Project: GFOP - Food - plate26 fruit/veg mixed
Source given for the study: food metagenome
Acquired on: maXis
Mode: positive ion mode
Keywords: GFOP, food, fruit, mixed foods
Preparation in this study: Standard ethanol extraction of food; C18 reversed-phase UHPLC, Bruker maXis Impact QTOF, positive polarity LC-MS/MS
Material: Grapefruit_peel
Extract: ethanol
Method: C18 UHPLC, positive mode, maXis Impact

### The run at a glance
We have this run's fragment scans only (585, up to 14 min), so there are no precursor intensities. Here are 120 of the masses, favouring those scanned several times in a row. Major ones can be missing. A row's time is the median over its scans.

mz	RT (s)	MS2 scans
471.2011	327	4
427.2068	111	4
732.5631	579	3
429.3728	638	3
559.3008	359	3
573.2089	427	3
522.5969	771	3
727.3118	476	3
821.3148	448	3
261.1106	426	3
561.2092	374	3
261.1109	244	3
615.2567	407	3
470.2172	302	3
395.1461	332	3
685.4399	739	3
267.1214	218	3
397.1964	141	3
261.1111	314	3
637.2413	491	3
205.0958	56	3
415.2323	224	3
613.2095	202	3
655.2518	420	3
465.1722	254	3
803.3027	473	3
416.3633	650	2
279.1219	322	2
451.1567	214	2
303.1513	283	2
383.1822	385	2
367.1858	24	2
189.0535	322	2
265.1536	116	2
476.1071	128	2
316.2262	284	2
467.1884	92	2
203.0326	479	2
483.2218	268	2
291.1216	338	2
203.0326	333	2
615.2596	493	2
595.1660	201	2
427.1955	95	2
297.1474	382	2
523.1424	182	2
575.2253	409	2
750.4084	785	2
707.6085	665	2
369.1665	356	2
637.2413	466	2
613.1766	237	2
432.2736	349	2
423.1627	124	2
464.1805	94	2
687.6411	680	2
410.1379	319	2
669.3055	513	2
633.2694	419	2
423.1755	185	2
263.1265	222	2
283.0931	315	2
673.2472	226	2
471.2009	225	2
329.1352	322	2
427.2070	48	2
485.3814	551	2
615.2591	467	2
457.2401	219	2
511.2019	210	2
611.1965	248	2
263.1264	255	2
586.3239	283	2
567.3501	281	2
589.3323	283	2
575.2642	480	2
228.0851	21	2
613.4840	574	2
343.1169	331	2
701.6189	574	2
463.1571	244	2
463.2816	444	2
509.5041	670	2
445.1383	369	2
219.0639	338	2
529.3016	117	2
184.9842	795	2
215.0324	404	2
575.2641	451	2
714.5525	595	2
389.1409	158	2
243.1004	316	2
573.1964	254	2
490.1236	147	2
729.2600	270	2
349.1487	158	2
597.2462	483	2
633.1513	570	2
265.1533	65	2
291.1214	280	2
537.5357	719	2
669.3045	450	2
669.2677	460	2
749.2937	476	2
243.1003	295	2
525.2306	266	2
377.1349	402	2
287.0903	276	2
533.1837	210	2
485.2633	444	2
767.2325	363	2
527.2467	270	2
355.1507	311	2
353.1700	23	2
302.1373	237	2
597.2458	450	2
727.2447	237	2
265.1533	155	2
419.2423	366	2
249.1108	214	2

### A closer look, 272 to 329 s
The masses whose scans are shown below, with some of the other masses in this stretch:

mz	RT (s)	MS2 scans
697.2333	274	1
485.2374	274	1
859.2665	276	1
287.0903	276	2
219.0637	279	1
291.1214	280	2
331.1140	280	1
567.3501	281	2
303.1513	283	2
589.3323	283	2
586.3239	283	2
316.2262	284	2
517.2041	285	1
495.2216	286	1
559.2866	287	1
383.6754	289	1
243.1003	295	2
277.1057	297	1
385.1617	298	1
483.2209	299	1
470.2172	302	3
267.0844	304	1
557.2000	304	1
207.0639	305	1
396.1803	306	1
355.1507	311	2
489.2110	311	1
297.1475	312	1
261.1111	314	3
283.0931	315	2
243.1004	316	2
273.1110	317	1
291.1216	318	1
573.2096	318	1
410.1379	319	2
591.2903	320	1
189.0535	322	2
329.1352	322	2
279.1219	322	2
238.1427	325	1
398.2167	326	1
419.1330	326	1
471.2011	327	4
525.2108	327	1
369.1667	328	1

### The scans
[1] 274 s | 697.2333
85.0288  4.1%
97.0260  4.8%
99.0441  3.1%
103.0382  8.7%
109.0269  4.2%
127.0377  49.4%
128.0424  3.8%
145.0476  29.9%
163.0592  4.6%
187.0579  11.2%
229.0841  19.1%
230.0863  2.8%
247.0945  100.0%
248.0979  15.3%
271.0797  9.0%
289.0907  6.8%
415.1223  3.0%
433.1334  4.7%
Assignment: C32H41O17+; most likely C32H40O17 as [M+H]+. No structure assigned. Estimated probability 0.94.
Fragment ions:
  m/z 433.1334 C18H25O12+
  m/z 289.0907 C12H17O8+
  m/z 271.0797 C12H15O7+
  m/z 247.0945 C14H15O4+
  m/z 229.0841 C14H13O3+
  m/z 187.0579 C8H11O5+
  m/z 163.0592 C6H11O5+
  m/z 145.0476 C6H9O4+
  m/z 127.0377 C6H7O3+
  m/z 109.0269 C6H5O2+
  m/z 103.0382 C4H7O3+
  m/z 85.0288 C4H5O2+

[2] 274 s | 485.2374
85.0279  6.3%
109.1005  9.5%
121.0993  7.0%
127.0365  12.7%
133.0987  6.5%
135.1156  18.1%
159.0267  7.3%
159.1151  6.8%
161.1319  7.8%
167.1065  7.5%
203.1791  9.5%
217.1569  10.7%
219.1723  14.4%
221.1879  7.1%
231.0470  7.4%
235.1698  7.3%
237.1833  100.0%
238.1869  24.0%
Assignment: Composition C24H37O10+; not identified further. Estimated probability 0.99.
Fragment ions:
  m/z 237.1833 C15H25O2+
  m/z 231.0470 C9H11O7+
  m/z 221.1879 C15H25O+
  m/z 219.1723 C15H23O+
  m/z 217.1569 C15H21O+
  m/z 203.1791 C15H23+
  m/z 167.1065 C10H15O2+
  m/z 161.1319 C12H17+
  m/z 159.1151 C12H15+
  m/z 159.0267 C6H7O5+
  m/z 135.1156 C10H15+
  m/z 133.0987 C10H13+
  m/z 127.0365 C6H7O3+
  m/z 121.0993 C9H13+
  m/z 109.1005 C8H13+
  m/z 85.0279 C4H5O2+

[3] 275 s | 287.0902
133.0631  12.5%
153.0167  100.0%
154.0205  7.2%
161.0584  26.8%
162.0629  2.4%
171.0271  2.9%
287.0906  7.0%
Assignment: Neutral formula C16H14O5 ([M+H]+); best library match isosakuranetin, SMILES c1(O)cc(O)c2c(c1)OC(c1ccc(OC)cc1)CC2=O.
Fragment ions:
  m/z 287.0906 C16H15O5+ (precursor)
  m/z 161.0584 C10H9O2+
  m/z 153.0167 C7H5O4+
  m/z 133.0631 C9H9O+

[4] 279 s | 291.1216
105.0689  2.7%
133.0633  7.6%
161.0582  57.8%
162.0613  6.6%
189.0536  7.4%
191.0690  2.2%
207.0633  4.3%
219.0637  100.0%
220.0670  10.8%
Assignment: C16H19O5+; most likely C16H18O5 as [M+H]+. No structure assigned. Estimated probability 0.84.
Fragment ions:
  m/z 219.0637 C12H11O4+ loss of C4H8O
  m/z 207.0633 C11H11O4+ loss of C5H8O
  m/z 189.0536 C11H9O3+
  m/z 161.0582 C10H9O2+
  m/z 133.0633 C9H9O+
Possible structures (probability):
  0.10 Isosibiricin, COc1cc(OC)c2ccc(=O)oc2c1CC(=O)C(C)C as [M+H]+
  0.04 Sibiricin, COc1cc(OC)c2ccc(=O)oc2c1CC1OC1(C)C as [M+H]+
  0.03 Isomexoticin, COc1cc(OC)c2ccc(=O)oc2c1CC(O)C(C)(C)O as [M+H-H2O]+
  0.83 none of these

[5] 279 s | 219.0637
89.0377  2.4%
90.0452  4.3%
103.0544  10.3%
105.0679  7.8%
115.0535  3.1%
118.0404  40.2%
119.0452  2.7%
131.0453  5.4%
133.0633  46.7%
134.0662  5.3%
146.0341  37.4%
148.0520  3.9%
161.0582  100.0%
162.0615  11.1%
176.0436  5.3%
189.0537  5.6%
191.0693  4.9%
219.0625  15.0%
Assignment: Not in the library, but it fragments like Anhydrobrazilic Acid (COc1ccc2c(=O)c(CC(=O)O)coc2c1) offset by -15.9949 = -O. That gives C12H10O4 ([M+H]+). Most simply one oxygen fewer (a deoxy form), position undetermined. The link is tentative.
Fragment ions:
  m/z 219.0625 C12H11O4+ (precursor)
  m/z 189.0537 C11H9O3+ loss of CH2O
  m/z 161.0582 C10H9O2+ loss of C2H2O2
  m/z 133.0633 C9H9O+ loss of C3H2O3
  m/z 115.0535 C9H7+
  m/z 105.0679 C8H9+
  m/z 103.0544 C8H7+
  m/z 89.0377 C7H5+

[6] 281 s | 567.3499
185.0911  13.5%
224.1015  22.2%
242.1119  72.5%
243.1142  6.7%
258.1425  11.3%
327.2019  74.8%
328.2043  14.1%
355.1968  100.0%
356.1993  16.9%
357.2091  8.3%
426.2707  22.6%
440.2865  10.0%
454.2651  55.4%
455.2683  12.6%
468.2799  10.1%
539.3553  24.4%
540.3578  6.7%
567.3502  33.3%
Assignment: C27H47N6O7+; most likely C27H46N6O7 as [M+H]+. No structure assigned. Estimated probability 1.00.
Fragment ions:
  m/z 567.3502 C27H47N6O7+ (precursor)
  m/z 539.3553 C26H47N6O6+ loss of CO
  m/z 468.2799 C22H38N5O6+ loss of C5H9NO
  m/z 355.1968 C16H27N4O5+
  m/z 258.1425 C11H20N3O4+
  m/z 242.1119 C10H16N3O4+
  m/z 224.1015 C10H14N3O3+
  m/z 185.0911 C8H13N2O3+
Possible structures for C27H46N6O7 [M+H]+ (probability):
  0.09 Cyclo(glycylleucylvalylleucylprolylseryl), CC(C)CC1N=C(O)C(C(C)C)N=C(O)C(CC(C)C)N=C(O)CN=C(O)C(CO)N=C(O)C2CCCN2C1=O
  0.06 CCC(C)C1NC(=O)CNC(=O)C(CO)NC(=O)C2CCCN2C(=O)C(C(C)CC)NC(=O)C(C(C)C)NC1=O (in silico)
  0.85 none of these

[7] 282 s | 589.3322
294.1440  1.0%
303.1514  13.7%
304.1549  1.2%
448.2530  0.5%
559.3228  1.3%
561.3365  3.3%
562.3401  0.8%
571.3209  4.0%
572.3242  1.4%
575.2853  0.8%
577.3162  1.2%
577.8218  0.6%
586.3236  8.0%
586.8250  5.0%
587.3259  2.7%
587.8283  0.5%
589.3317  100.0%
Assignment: Elutes with scan 6, and together they fit one molecule, C27H46N6O7, as [M+H]+ there and [M+Na]+ here. The ion is then C27H46N6NaO7+.
Fragment ions:
  m/z 571.3209 C27H44N6NaO6+ loss of H2O
  m/z 561.3365 C26H46N6NaO6+ loss of CO

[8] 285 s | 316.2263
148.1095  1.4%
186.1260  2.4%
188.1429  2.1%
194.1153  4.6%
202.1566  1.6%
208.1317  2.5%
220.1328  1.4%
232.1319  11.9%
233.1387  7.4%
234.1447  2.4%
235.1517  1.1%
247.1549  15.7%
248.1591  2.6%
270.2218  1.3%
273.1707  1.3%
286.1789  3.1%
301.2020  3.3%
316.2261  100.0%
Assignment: Composition C20H30NO2+; not identified further. Estimated probability 0.98.
Fragment ions:
  m/z 316.2261 C20H30NO2+ (precursor)
  m/z 286.1789 C18H24NO2+ loss of C2H6
  m/z 270.2218 C19H28N+ loss of CH2O2
  m/z 232.1319 C14H18NO2+ loss of C6H12
  m/z 220.1328 C13H18NO2+ loss of C7H12
  m/z 208.1317 C12H18NO2+
  m/z 202.1566 C14H20N+
  m/z 194.1153 C11H16NO2+
  m/z 188.1429 C13H18N+
  m/z 186.1260 C13H16N+
  m/z 148.1095 C10H14N+

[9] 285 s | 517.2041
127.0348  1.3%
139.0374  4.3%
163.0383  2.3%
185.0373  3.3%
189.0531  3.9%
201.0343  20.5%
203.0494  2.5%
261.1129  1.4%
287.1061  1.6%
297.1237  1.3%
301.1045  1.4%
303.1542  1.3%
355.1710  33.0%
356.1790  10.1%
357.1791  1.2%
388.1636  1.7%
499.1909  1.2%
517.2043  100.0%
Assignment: C25H34NaO10+; most likely C25H34O10 as [M+Na]+. No structure assigned. Estimated probability 0.98.
Fragment ions:
  m/z 517.2043 C25H34NaO10+ (precursor)
  m/z 287.1061 C11H20NaO7+
  m/z 203.0494 C6H12NaO6+
  m/z 201.0343 C6H10NaO6+
  m/z 189.0531 C11H9O3+
  m/z 163.0383 C9H7O3+
  m/z 139.0374 C7H7O3+
Possible structures for C25H34O10 [M+Na]+ (probability):
  0.46 Diversoside, CC(=CCOc1ccc2ccc(=O)oc2c1)CCC(OC1OC(CO)C(O)C(O)C1O)C(C)(C)O
  0.06 CC(=CCOc1ccc2ccc(=O)oc2c1)CCC(O)C(C)(C)OC1OC(CO)C(O)C(O)C1O
  0.48 none of these

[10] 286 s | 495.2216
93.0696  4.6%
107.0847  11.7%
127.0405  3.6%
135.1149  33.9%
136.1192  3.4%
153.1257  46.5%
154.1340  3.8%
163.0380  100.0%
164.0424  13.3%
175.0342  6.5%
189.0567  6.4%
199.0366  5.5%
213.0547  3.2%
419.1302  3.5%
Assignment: Comes out with scan 9, and together they fit one molecule, C25H34O10, as [M+Na]+ there and [M+H]+ here. That would make the ion C25H35O10+.
Fragment ions:
  m/z 199.0366 C12H7O3+
  m/z 163.0380 C9H7O3+
  m/z 153.1257 C10H17O+
  m/z 135.1149 C10H15+
  m/z 107.0847 C8H11+
  m/z 93.0696 C7H9+
Possible structures for C25H34O10 [M+H]+ (probability):
  0.39 Diversoside, CC(=CCOc1ccc2ccc(=O)oc2c1)CCC(OC1OC(CO)C(O)C(O)C1O)C(C)(C)O
  0.08 CC(=CCOc1ccc2ccc(=O)oc2c1)CCC(O)C(C)(C)OC1OC(CO)C(O)C(O)C1O
  0.53 none of these

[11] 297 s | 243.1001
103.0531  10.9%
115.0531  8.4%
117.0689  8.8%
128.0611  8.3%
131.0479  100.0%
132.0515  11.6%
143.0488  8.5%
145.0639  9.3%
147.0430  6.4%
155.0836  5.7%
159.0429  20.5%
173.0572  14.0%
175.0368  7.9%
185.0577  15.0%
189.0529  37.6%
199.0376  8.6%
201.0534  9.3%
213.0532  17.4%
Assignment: Composition C15H15O3+; not identified further. Estimated probability 1.00.
Fragment ions:
  m/z 213.0532 C13H9O3+ loss of C2H6
  m/z 201.0534 C12H9O3+ loss of C3H6
  m/z 199.0376 C12H7O3+ loss of C3H8
  m/z 189.0529 C11H9O3+ loss of C4H6
  m/z 185.0577 C12H9O2+ loss of C3H6O
  m/z 175.0368 C10H7O3+ loss of C5H8
  m/z 173.0572 C11H9O2+ loss of C4H6O
  m/z 159.0429 C10H7O2+ loss of C5H8O
  m/z 155.0836 C12H11+ loss of C3H4O3
  m/z 147.0430 C9H7O2+ loss of C6H8O
  m/z 145.0639 C10H9O+ loss of C5H6O2
  m/z 143.0488 C10H7O+
  m/z 131.0479 C9H7O+
  m/z 117.0689 C9H9+
  m/z 115.0531 C9H7+
  m/z 103.0531 C8H7+

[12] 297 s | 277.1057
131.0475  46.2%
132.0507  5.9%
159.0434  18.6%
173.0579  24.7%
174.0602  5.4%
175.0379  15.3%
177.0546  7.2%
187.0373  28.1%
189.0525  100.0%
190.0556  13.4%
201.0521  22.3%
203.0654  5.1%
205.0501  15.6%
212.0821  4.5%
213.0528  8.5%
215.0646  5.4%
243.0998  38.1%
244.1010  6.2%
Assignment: C15H17O5+; most likely C15H16O5 as [M+H]+. No structure assigned. Estimated probability 0.90.
Fragment ions:
  m/z 213.0528 C13H9O3+
  m/z 201.0521 C12H9O3+ loss of C3H8O2
  m/z 189.0525 C11H9O3+ loss of C4H8O2
  m/z 187.0373 C11H7O3+ loss of C4H10O2
  m/z 177.0546 C10H9O3+
  m/z 175.0379 C10H7O3+
  m/z 173.0579 C11H9O2+
  m/z 159.0434 C10H7O2+
  m/z 131.0475 C9H7O+
Possible structures for C15H16O5 [M+H]+ (probability):
  0.45 C=C(C)C(Cc1c(OC)ccc2ccc(=O)oc12)OO
  0.55 none of these

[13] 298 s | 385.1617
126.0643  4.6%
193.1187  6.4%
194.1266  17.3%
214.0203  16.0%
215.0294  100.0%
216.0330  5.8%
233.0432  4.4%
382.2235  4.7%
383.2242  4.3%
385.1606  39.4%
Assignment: C20H26NaO6+; most likely C20H26O6 as [M+Na]+. No structure assigned. Estimated probability 0.99.
Fragment ions:
  m/z 385.1606 C20H26NaO6+ (precursor)
  m/z 233.0432 C12H9O5+
  m/z 215.0294 C10H8NaO4+
  m/z 193.1187 C10H18NaO2+
Possible structures for C20H26O6 [M+Na]+ (probability):
  0.16 COc1c(OCC=C(C)CCC(O)C(C)(C)O)ccc2ccc(=O)oc12
  0.05 COc1cc2ccc(=O)oc2cc1OCC=C(C)CCC(O)C(C)(C)O
  0.04 COc1cc2ccc(=O)oc2cc1OCC=C(C)C(O)CCC(C)(C)O
  0.75 none of these

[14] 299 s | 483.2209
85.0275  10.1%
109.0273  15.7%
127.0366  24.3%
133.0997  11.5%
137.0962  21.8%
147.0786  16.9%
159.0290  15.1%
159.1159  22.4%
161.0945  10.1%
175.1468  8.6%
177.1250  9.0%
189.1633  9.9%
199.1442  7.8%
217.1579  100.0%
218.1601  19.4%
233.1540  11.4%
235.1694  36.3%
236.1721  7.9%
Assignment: Composition C24H35O10+; not identified further. Estimated probability 0.99. Likely class: Prenol lipids.
Fragment ions:
  m/z 235.1694 C15H23O2+
  m/z 217.1579 C15H21O+
  m/z 189.1633 C14H21+
  m/z 177.1250 C12H17O+
  m/z 175.1468 C13H19+
  m/z 161.0945 C11H13O+
  m/z 159.1159 C12H15+
  m/z 147.0786 C10H11O+
  m/z 137.0962 C9H13O+
  m/z 133.0997 C10H13+
  m/z 127.0366 C6H7O3+
  m/z 109.0273 C6H5O2+
  m/z 85.0275 C4H5O2+

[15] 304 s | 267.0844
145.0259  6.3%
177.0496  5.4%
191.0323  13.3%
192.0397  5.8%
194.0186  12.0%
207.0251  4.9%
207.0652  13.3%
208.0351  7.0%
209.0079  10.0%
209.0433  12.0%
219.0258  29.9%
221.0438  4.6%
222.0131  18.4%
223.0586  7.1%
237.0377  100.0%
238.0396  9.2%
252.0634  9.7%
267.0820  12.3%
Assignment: Tentatively 5,6,7,8-Tetramethoxycoumarin, COc1c(OC)c(OC)c2oc(=O)ccc2c1OC (C13H14O6, [M+H]+). Estimated probability 0.54.
Fragment ions:
  m/z 267.0820 C13H15O6+ (precursor)
  m/z 237.0377 C11H9O6+ loss of C2H6
  m/z 223.0586 C11H11O5+ loss of C2H4O
  m/z 221.0438 C11H9O5+ loss of C2H6O
  m/z 219.0258 C11H7O5+
  m/z 209.0433 C10H9O5+ loss of C3H6O
  m/z 209.0079 C9H5O6+ loss of C4H10
  m/z 207.0652 C11H11O4+ loss of C2H4O2
  m/z 207.0251 C10H7O5+ loss of C3H8O
  m/z 191.0323 C10H7O4+ loss of C3H8O2
  m/z 145.0259 C9H5O2+
Possible structures for C13H14O6 [M+H]+ (probability):
  0.54 5,6,7,8-Tetramethoxycoumarin, COc1c(OC)c(OC)c2oc(=O)ccc2c1OC
  0.05 8-hydroxy-5,6,7-trimethoxy-3-methylisochromen-1-one, COc1c(OC)c(O)c2c(=O)oc(C)cc2c1OC
  0.41 none of these

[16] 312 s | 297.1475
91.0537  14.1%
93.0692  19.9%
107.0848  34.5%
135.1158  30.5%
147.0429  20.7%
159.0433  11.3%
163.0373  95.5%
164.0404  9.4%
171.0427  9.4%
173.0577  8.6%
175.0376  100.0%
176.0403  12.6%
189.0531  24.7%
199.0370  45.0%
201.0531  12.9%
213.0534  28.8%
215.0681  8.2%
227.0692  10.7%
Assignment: Composition C19H21O3+; not identified further. Estimated probability 1.00.
Fragment ions:
  m/z 227.0692 C14H11O3+ loss of C5H10
  m/z 215.0681 C13H11O3+ loss of C6H10
  m/z 213.0534 C13H9O3+ loss of C6H12
  m/z 201.0531 C12H9O3+ loss of C7H12
  m/z 199.0370 C12H7O3+ loss of C7H14
  m/z 189.0531 C11H9O3+
  m/z 175.0376 C10H7O3+
  m/z 173.0577 C11H9O2+
  m/z 171.0427 C11H7O2+
  m/z 163.0373 C9H7O3+
  m/z 159.0433 C10H7O2+
  m/z 147.0429 C9H7O2+
  m/z 135.1158 C10H15+
  m/z 107.0848 C8H11+
  m/z 93.0692 C7H9+
  m/z 91.0537 C7H7+

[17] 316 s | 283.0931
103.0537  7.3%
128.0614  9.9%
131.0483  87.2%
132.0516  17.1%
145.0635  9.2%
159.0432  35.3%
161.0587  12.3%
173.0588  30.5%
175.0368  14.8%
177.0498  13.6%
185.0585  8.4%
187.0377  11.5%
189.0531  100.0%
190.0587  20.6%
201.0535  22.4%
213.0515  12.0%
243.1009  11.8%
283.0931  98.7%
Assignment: C15H16NaO4+; most likely C15H16O4 as [M+Na]+. No structure assigned. Estimated probability 0.97.
Fragment ions:
  m/z 283.0931 C15H16NaO4+ (precursor)
  m/z 243.1009 C15H15O3+ loss of HNaO
  m/z 201.0535 C12H9O3+ loss of C3H7NaO
  m/z 189.0531 C11H9O3+ loss of C4H7NaO
  m/z 187.0377 C11H7O3+ loss of C4H9NaO
  m/z 185.0585 C12H9O2+ loss of C3H7NaO2
  m/z 177.0498 C8H10NaO3+
  m/z 175.0368 C10H7O3+
  m/z 173.0588 C11H9O2+
  m/z 161.0587 C10H9O2+
  m/z 159.0432 C10H7O2+
  m/z 145.0635 C10H9O+
  m/z 131.0483 C9H7O+
  m/z 103.0537 C8H7+
Possible structures for C15H16O4 [M+Na]+ (probability):
  0.27 Meranzin, COc1ccc2ccc(=O)oc2c1CC1OC1(C)C
  0.18 Auraptenol, C=C(C)C(O)Cc1c(OC)ccc2ccc(=O)oc12
  0.07 Micromarin F, COc1ccc2ccc(=O)oc2c1CC=C(C)CO
  0.04 8-(1-hydroxy-3-methylbut-2-en-2-yl)-7-methoxychromen-2-one, COc1ccc2ccc(=O)oc2c1C(CO)=C(C)C
  0.44 none of these

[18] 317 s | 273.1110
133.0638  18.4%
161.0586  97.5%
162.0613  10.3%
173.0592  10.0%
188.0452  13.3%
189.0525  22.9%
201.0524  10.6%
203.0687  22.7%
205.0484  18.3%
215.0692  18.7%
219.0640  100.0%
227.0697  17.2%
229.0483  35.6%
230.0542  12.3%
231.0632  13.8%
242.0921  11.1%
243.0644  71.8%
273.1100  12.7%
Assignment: Composition C16H17O4+; not identified further. Estimated probability 1.00.
Fragment ions:
  m/z 273.1100 C16H17O4+ (precursor)
  m/z 243.0644 C14H11O4+ loss of C2H6
  m/z 231.0632 C13H11O4+ loss of C3H6
  m/z 229.0483 C13H9O4+ loss of C3H8
  m/z 227.0697 C14H11O3+ loss of C2H6O
  m/z 219.0640 C12H11O4+ loss of C4H6
  m/z 215.0692 C13H11O3+ loss of C3H6O
  m/z 205.0484 C11H9O4+ loss of C5H8
  m/z 203.0687 C12H11O3+ loss of C4H6O
  m/z 201.0524 C12H9O3+ loss of C4H8O
  m/z 189.0525 C11H9O3+ loss of C5H8O
  m/z 173.0592 C11H9O2+
  m/z 161.0586 C10H9O2+
  m/z 133.0638 C9H9O+

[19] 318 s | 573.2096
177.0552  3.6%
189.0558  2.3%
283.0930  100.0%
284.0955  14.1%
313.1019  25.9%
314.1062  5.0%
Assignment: C31H34NaO9+; most likely C31H34O9 as [M+Na]+. No structure assigned. Estimated probability 0.93.

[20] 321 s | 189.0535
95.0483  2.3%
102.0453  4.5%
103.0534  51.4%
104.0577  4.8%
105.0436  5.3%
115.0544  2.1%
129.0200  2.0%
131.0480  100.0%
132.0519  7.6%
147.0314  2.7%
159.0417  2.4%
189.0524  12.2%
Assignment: Composition C11H9O3+; not identified further. Possibly formed in the source. Estimated probability 0.99.
Fragment ions:
  m/z 189.0524 C11H9O3+ (precursor)
  m/z 131.0480 C9H7O+ loss of C2H2O2
  m/z 103.0534 C8H7+ loss of C3H2O3

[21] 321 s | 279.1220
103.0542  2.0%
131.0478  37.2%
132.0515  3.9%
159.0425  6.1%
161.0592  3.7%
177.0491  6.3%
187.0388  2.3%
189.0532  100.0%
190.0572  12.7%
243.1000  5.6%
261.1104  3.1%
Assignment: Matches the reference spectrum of Meranzin. Formula C15H18O5, ion [M+H]+, structure COc1ccc2ccc(=O)oc2c1CC(O)C(C)(C)O.
Fragment ions:
  m/z 243.1000 C15H15O3+ loss of 2 H2O
  m/z 189.0532 C11H9O3+ loss of C4H10O2
  m/z 161.0592 C10H9O2+
  m/z 159.0425 C10H7O2+
  m/z 131.0478 C9H7O+

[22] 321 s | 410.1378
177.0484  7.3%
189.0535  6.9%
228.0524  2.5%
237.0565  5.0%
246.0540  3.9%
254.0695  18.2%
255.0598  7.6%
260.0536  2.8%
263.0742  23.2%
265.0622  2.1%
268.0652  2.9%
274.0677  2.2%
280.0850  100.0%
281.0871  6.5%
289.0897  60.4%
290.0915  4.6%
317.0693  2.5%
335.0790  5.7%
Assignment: Ranked ion formulas (unconfirmed): C18H24N3O6S+ 0.11.

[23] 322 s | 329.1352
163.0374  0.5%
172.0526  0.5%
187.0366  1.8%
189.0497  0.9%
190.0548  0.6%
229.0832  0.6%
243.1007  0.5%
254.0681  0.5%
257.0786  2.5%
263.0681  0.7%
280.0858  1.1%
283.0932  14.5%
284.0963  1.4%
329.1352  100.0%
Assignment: C17H22NaO5+; most likely C17H22O5 as [M+Na]+. No structure assigned. Estimated probability 0.95.
Fragment ions:
  m/z 329.1352 C17H22NaO5+ (precursor)
  m/z 283.0932 C15H16NaO4+ loss of C2H6O
  m/z 189.0497 C9H10NaO3+
Possible structures for C17H22O5 [M+Na]+ (probability):
  0.36 CCOC(C)(C)C(O)Cc1c(OC)ccc2ccc(=O)oc12
  0.05 8-(2-ethoxy-3-hydroxy-3-methylbutyl)-7-methoxychromen-2-one, CCOC(Cc1c(OC)ccc2ccc(=O)oc12)C(C)(C)O
  0.59 none of these

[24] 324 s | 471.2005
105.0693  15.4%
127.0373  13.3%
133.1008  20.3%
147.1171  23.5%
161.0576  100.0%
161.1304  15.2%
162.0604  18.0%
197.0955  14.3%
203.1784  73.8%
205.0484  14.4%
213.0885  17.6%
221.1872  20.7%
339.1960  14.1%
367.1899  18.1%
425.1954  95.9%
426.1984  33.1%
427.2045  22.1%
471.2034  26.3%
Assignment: Limonin, CC1(C)OC2CC(=O)OCC23C1CC(=O)C1(C)C3CCC2(C)C(c3ccoc3)OC(=O)C3OC321 or a close isomer (C26H30O8, [M+H]+). Estimated probability 0.92.
Fragment ions:
  m/z 427.2045 C25H31O6+ loss of CO2
  m/z 425.1954 C25H29O6+ loss of CH2O2
  m/z 367.1899 C23H27O4+
  m/z 221.1872 C15H25O+
  m/z 213.0885 C14H13O2+
  m/z 205.0484 C11H9O4+
  m/z 203.1784 C15H23+
  m/z 197.0955 C14H13O+
  m/z 161.1304 C12H17+
  m/z 161.0576 C10H9O2+
  m/z 133.1008 C10H13+
  m/z 127.0373 C6H7O3+
  m/z 105.0693 C8H9+
Possible structures for C26H30O8 [M+H]+ (probability):
  0.40 Limonin, CC1(C)OC2CC(=O)OCC23C1CC(=O)C1(C)C3CCC2(C)C(c3ccoc3)OC(=O)C3OC321
  0.60 none of these

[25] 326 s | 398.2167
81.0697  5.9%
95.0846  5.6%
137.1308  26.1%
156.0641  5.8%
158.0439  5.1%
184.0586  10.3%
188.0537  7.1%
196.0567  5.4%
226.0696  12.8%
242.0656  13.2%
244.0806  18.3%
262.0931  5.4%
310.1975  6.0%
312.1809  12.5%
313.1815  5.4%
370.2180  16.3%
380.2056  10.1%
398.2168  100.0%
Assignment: Composition C20H32NO7+; not identified further. Estimated probability 0.91.
Fragment ions:
  m/z 398.2168 C20H32NO7+ (precursor)
  m/z 380.2056 C20H30NO6+ loss of H2O
  m/z 370.2180 C19H32NO6+ loss of CO
  m/z 310.1975 C17H28NO4+ loss of C3H4O3
  m/z 244.0806 C10H14NO6+
  m/z 242.0656 C10H12NO6+
  m/z 226.0696 C10H12NO5+
  m/z 188.0537 C7H10NO5+
  m/z 184.0586 C8H10NO4+
  m/z 158.0439 C6H8NO4+
  m/z 156.0641 C7H10NO3+
  m/z 137.1308 C10H17+
  m/z 95.0846 C7H11+
  m/z 81.0697 C6H9+

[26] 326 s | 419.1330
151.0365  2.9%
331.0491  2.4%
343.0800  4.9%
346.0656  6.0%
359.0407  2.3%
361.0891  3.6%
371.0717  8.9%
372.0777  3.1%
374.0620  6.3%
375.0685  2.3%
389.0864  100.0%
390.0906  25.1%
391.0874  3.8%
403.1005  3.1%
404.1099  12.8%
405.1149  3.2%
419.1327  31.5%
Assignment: Tentatively 7-Hydroxy-3,3',4',5,6,8-hexamethoxyflavone, COc1ccc(-c2oc3c(OC)c(O)c(OC)c(OC)c3c(=O)c2OC)cc1OC or a related isomer (C21H22O9, [M+H]+). Estimated probability 0.53. Likely class: Flavonoids.
Fragment ions:
  m/z 419.1327 C21H23O9+ (precursor)
  m/z 389.0864 C19H17O9+ loss of C2H6
  m/z 371.0717 C19H15O8+
  m/z 343.0800 C18H15O7+ loss of C3H8O2

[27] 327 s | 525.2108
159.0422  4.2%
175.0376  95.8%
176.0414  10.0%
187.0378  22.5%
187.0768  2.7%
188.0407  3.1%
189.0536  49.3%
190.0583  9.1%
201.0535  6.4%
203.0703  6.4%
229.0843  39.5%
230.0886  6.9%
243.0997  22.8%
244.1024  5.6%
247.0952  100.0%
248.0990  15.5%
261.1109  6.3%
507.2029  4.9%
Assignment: C29H33O9+; most likely C29H32O9 as [M+H]+. No structure assigned. Estimated probability 0.89.
Fragment ions:
  m/z 261.1109 C15H17O4+
  m/z 247.0952 C14H15O4+
  m/z 243.0997 C15H15O3+
  m/z 229.0843 C14H13O3+
  m/z 203.0703 C12H11O3+
  m/z 201.0535 C12H9O3+
  m/z 189.0536 C11H9O3+
  m/z 187.0378 C11H7O3+
  m/z 175.0376 C10H7O3+
  m/z 159.0422 C10H7O2+
Possible structures for C29H32O9 [M+H]+ (probability):
  0.16 COc1ccc2ccc(=O)oc2c1CC(OC(Cc1c(O)ccc2ccc(=O)oc12)C(C)(C)O)C(C)(C)O (in silico)
  0.84 none of these

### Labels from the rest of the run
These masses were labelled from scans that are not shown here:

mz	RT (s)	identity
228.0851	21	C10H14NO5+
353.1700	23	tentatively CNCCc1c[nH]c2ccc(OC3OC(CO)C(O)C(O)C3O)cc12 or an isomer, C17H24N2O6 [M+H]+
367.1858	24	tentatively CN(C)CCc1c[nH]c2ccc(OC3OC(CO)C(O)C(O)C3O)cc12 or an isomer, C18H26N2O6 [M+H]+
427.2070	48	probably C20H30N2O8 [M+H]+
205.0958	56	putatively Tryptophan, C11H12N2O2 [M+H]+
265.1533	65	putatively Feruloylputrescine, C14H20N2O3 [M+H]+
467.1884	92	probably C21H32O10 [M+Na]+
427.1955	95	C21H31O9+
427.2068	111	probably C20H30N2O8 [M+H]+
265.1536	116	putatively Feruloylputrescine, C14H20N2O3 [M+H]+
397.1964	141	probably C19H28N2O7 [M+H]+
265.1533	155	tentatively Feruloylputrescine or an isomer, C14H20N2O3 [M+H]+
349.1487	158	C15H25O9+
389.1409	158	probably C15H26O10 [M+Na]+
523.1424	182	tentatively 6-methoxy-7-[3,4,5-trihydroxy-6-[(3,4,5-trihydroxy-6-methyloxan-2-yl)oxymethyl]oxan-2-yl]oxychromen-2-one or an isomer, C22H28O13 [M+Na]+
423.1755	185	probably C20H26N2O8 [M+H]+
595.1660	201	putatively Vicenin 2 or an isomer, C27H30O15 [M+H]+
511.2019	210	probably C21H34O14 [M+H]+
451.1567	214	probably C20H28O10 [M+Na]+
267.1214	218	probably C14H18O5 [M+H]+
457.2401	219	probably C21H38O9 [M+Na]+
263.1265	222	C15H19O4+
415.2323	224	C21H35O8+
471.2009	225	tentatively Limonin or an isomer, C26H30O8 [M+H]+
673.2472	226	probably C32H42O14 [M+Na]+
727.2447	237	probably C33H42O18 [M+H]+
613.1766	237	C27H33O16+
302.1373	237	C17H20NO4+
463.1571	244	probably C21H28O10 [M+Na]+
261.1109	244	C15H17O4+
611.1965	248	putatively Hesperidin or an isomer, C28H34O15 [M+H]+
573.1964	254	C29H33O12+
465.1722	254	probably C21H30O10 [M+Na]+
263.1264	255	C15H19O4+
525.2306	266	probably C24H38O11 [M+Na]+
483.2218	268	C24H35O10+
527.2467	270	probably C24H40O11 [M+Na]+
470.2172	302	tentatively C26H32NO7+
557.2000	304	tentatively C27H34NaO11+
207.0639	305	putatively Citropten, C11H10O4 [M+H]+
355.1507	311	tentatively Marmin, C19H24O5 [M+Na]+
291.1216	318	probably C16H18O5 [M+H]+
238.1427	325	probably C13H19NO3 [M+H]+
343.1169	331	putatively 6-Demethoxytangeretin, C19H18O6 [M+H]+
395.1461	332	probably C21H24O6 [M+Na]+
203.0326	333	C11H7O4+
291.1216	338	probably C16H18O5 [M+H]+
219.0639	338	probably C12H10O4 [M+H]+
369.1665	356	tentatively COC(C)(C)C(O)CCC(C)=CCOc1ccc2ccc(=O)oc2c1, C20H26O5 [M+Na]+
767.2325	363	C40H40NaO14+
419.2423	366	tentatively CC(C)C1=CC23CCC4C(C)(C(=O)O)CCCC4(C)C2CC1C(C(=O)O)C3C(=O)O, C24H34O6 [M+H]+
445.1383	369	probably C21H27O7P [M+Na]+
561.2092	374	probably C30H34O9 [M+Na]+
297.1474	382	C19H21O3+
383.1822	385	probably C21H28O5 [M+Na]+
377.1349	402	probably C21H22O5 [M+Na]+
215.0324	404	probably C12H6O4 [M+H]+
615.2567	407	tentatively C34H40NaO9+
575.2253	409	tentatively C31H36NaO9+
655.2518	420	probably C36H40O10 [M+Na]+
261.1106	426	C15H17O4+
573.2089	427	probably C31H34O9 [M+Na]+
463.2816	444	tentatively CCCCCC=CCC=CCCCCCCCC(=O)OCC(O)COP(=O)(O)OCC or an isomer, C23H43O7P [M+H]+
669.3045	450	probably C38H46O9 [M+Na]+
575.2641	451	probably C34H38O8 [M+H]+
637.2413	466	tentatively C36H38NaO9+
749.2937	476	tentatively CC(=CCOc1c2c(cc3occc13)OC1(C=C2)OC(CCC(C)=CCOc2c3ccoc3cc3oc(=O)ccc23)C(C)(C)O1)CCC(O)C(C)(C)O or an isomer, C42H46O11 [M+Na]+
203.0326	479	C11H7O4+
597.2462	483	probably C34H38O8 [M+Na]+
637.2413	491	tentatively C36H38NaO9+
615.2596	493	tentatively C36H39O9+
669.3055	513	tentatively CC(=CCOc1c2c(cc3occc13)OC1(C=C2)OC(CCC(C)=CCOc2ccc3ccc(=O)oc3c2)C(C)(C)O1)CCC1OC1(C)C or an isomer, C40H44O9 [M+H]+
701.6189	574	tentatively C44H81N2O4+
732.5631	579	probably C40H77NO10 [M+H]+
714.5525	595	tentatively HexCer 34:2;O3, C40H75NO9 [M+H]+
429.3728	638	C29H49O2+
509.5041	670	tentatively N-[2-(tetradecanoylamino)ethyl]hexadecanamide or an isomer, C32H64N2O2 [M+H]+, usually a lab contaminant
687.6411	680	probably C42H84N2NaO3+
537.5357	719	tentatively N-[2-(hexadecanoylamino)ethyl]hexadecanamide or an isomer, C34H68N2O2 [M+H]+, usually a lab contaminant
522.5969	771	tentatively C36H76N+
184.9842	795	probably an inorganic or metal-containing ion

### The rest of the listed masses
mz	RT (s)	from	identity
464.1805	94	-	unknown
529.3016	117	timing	probably [2M+H]+ of the molecule that gives 265.1536 (putatively Feruloylputrescine)
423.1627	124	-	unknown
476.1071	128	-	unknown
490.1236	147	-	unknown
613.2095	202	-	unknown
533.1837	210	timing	probably [M+Na]+ of the molecule that gives 511.2019 (C21H34O14)
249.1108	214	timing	probably [M+H-H2O]+ of the molecule that gives 267.1214 (C14H18O5)
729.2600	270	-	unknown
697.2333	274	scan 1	probably C32H40O17 [M+H]+
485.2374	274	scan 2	C24H37O10+
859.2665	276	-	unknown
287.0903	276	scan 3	putatively isosakuranetin, C16H14O5 [M+H]+
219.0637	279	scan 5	probably C12H10O4 [M+H]+
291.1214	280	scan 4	probably C16H18O5 [M+H]+
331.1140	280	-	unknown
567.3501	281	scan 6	probably C27H46N6O7 [M+H]+
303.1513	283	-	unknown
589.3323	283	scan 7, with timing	probably [M+Na]+ of the molecule that gives 567.3501 (C27H46N6O7)
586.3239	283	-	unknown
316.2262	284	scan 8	C20H30NO2+
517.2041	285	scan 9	probably C25H34O10 [M+Na]+
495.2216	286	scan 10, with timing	probably [M+H]+ of the molecule that gives 517.2041 (C25H34O10)
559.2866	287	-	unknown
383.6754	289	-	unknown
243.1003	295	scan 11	C15H15O3+
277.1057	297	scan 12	probably C15H16O5 [M+H]+
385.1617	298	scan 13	probably C20H26O6 [M+Na]+
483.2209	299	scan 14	C24H35O10+
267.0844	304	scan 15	tentatively 5,6,7,8-Tetramethoxycoumarin, C13H14O6 [M+H]+
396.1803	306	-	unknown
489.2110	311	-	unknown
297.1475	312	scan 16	C19H21O3+
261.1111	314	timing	probably [M+H]+ of the molecule that gives 283.0931 (C15H16O4)
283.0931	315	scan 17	probably C15H16O4 [M+Na]+
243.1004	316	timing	probably [M+H-H2O]+ of the molecule that gives 283.0931 (C15H16O4)
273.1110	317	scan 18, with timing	probably [M+H-H2O]+ of the molecule that gives 291.1216 (C16H18O5)
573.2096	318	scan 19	probably C31H34O9 [M+Na]+
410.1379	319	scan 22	unknown
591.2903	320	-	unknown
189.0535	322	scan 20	C11H9O3+
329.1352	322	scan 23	probably C17H22O5 [M+Na]+
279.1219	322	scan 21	putatively Meranzin, C15H18O5 [M+H]+
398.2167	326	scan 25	C20H32NO7+
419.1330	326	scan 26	tentatively 7-Hydroxy-3,3',4',5,6,8-hexamethoxyflavone or an isomer, C21H22O9 [M+H]+
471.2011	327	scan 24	Limonin or an isomer, C26H30O8 [M+H]+
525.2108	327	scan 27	probably C29H32O9 [M+H]+
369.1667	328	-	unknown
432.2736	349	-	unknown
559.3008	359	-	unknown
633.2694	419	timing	probably [M+H]+ of the molecule that gives 655.2518 (C36H40O10)
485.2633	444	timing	probably [M+Na]+ of the molecule that gives 463.2816 (tentatively CCCCCC=CCC=CCCCCCCCC(=O)OCC(O)COP(=O)(O)OCC or an isomer)
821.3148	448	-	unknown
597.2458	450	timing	probably [M+Na]+ of the molecule that gives 575.2641 (C34H38O8)
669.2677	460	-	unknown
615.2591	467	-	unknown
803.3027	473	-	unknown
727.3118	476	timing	probably [M+H]+ of the molecule that gives 749.2937 (C42H46O11)
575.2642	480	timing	probably [M+H]+ of the molecule that gives 597.2462 (C34H38O8)
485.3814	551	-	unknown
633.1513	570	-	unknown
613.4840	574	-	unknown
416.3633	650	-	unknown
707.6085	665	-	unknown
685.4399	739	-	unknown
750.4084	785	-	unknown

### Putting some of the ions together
- At 116 s, 2 masses probably come from one molecule, putatively Feruloylputrescine (C14H20N2O3): 265.1536 [M+H]+ and 529.3016 [2M+H]+.
- At 210 s, 2 masses probably come from one molecule, C21H34O14: 511.2019 [M+H]+ and 533.1837 [M+Na]+.
- At 218 s, 2 masses probably come from one molecule, C14H18O5: 267.1214 [M+H]+ and 249.1108 [M+H-H2O]+.
- At 281 s, 2 masses probably come from one molecule, C27H46N6O7: 567.3501 [M+H]+ and 589.3323 [M+Na]+.
- At 285 s, 2 masses probably come from one molecule, C25H34O10: 517.2041 [M+Na]+ and 495.2216 [M+H]+.
- At 315 s, 3 masses probably come from one molecule, C15H16O4: 283.0931 [M+Na]+, 261.1111 [M+H]+ and 243.1004 [M+H-H2O]+.
- At 318 s, 2 masses probably come from one molecule, C16H18O5: 291.1216 [M+H]+ and 273.1110 [M+H-H2O]+.
- At 420 s, 2 masses probably come from one molecule, C36H40O10: 655.2518 [M+Na]+ and 633.2694 [M+H]+.
- At 444 s, 2 masses probably come from one molecule, tentatively CCCCCC=CCC=CCCCCCCCC(=O)OCC(O)COP(=O)(O)OCC or an isomer (C23H43O7P): 463.2816 [M+H]+ and 485.2633 [M+Na]+.
- At 451 s, 2 masses probably come from one molecule, C34H38O8: 575.2641 [M+H]+ and 597.2458 [M+Na]+.
- At 476 s, 2 masses probably come from one molecule, tentatively CC(=CCOc1c2c(cc3occc13)OC1(C=C2)OC(CCC(C)=CCOc2c3ccoc3cc3oc(=O)ccc23)C(C)(C)O1)CCC(O)C(C)(C)O or an isomer (C42H46O11): 749.2937 [M+Na]+ and 727.3118 [M+H]+.
- At 483 s, 2 masses probably come from one molecule, C34H38O8: 597.2462 [M+Na]+ and 575.2642 [M+H]+.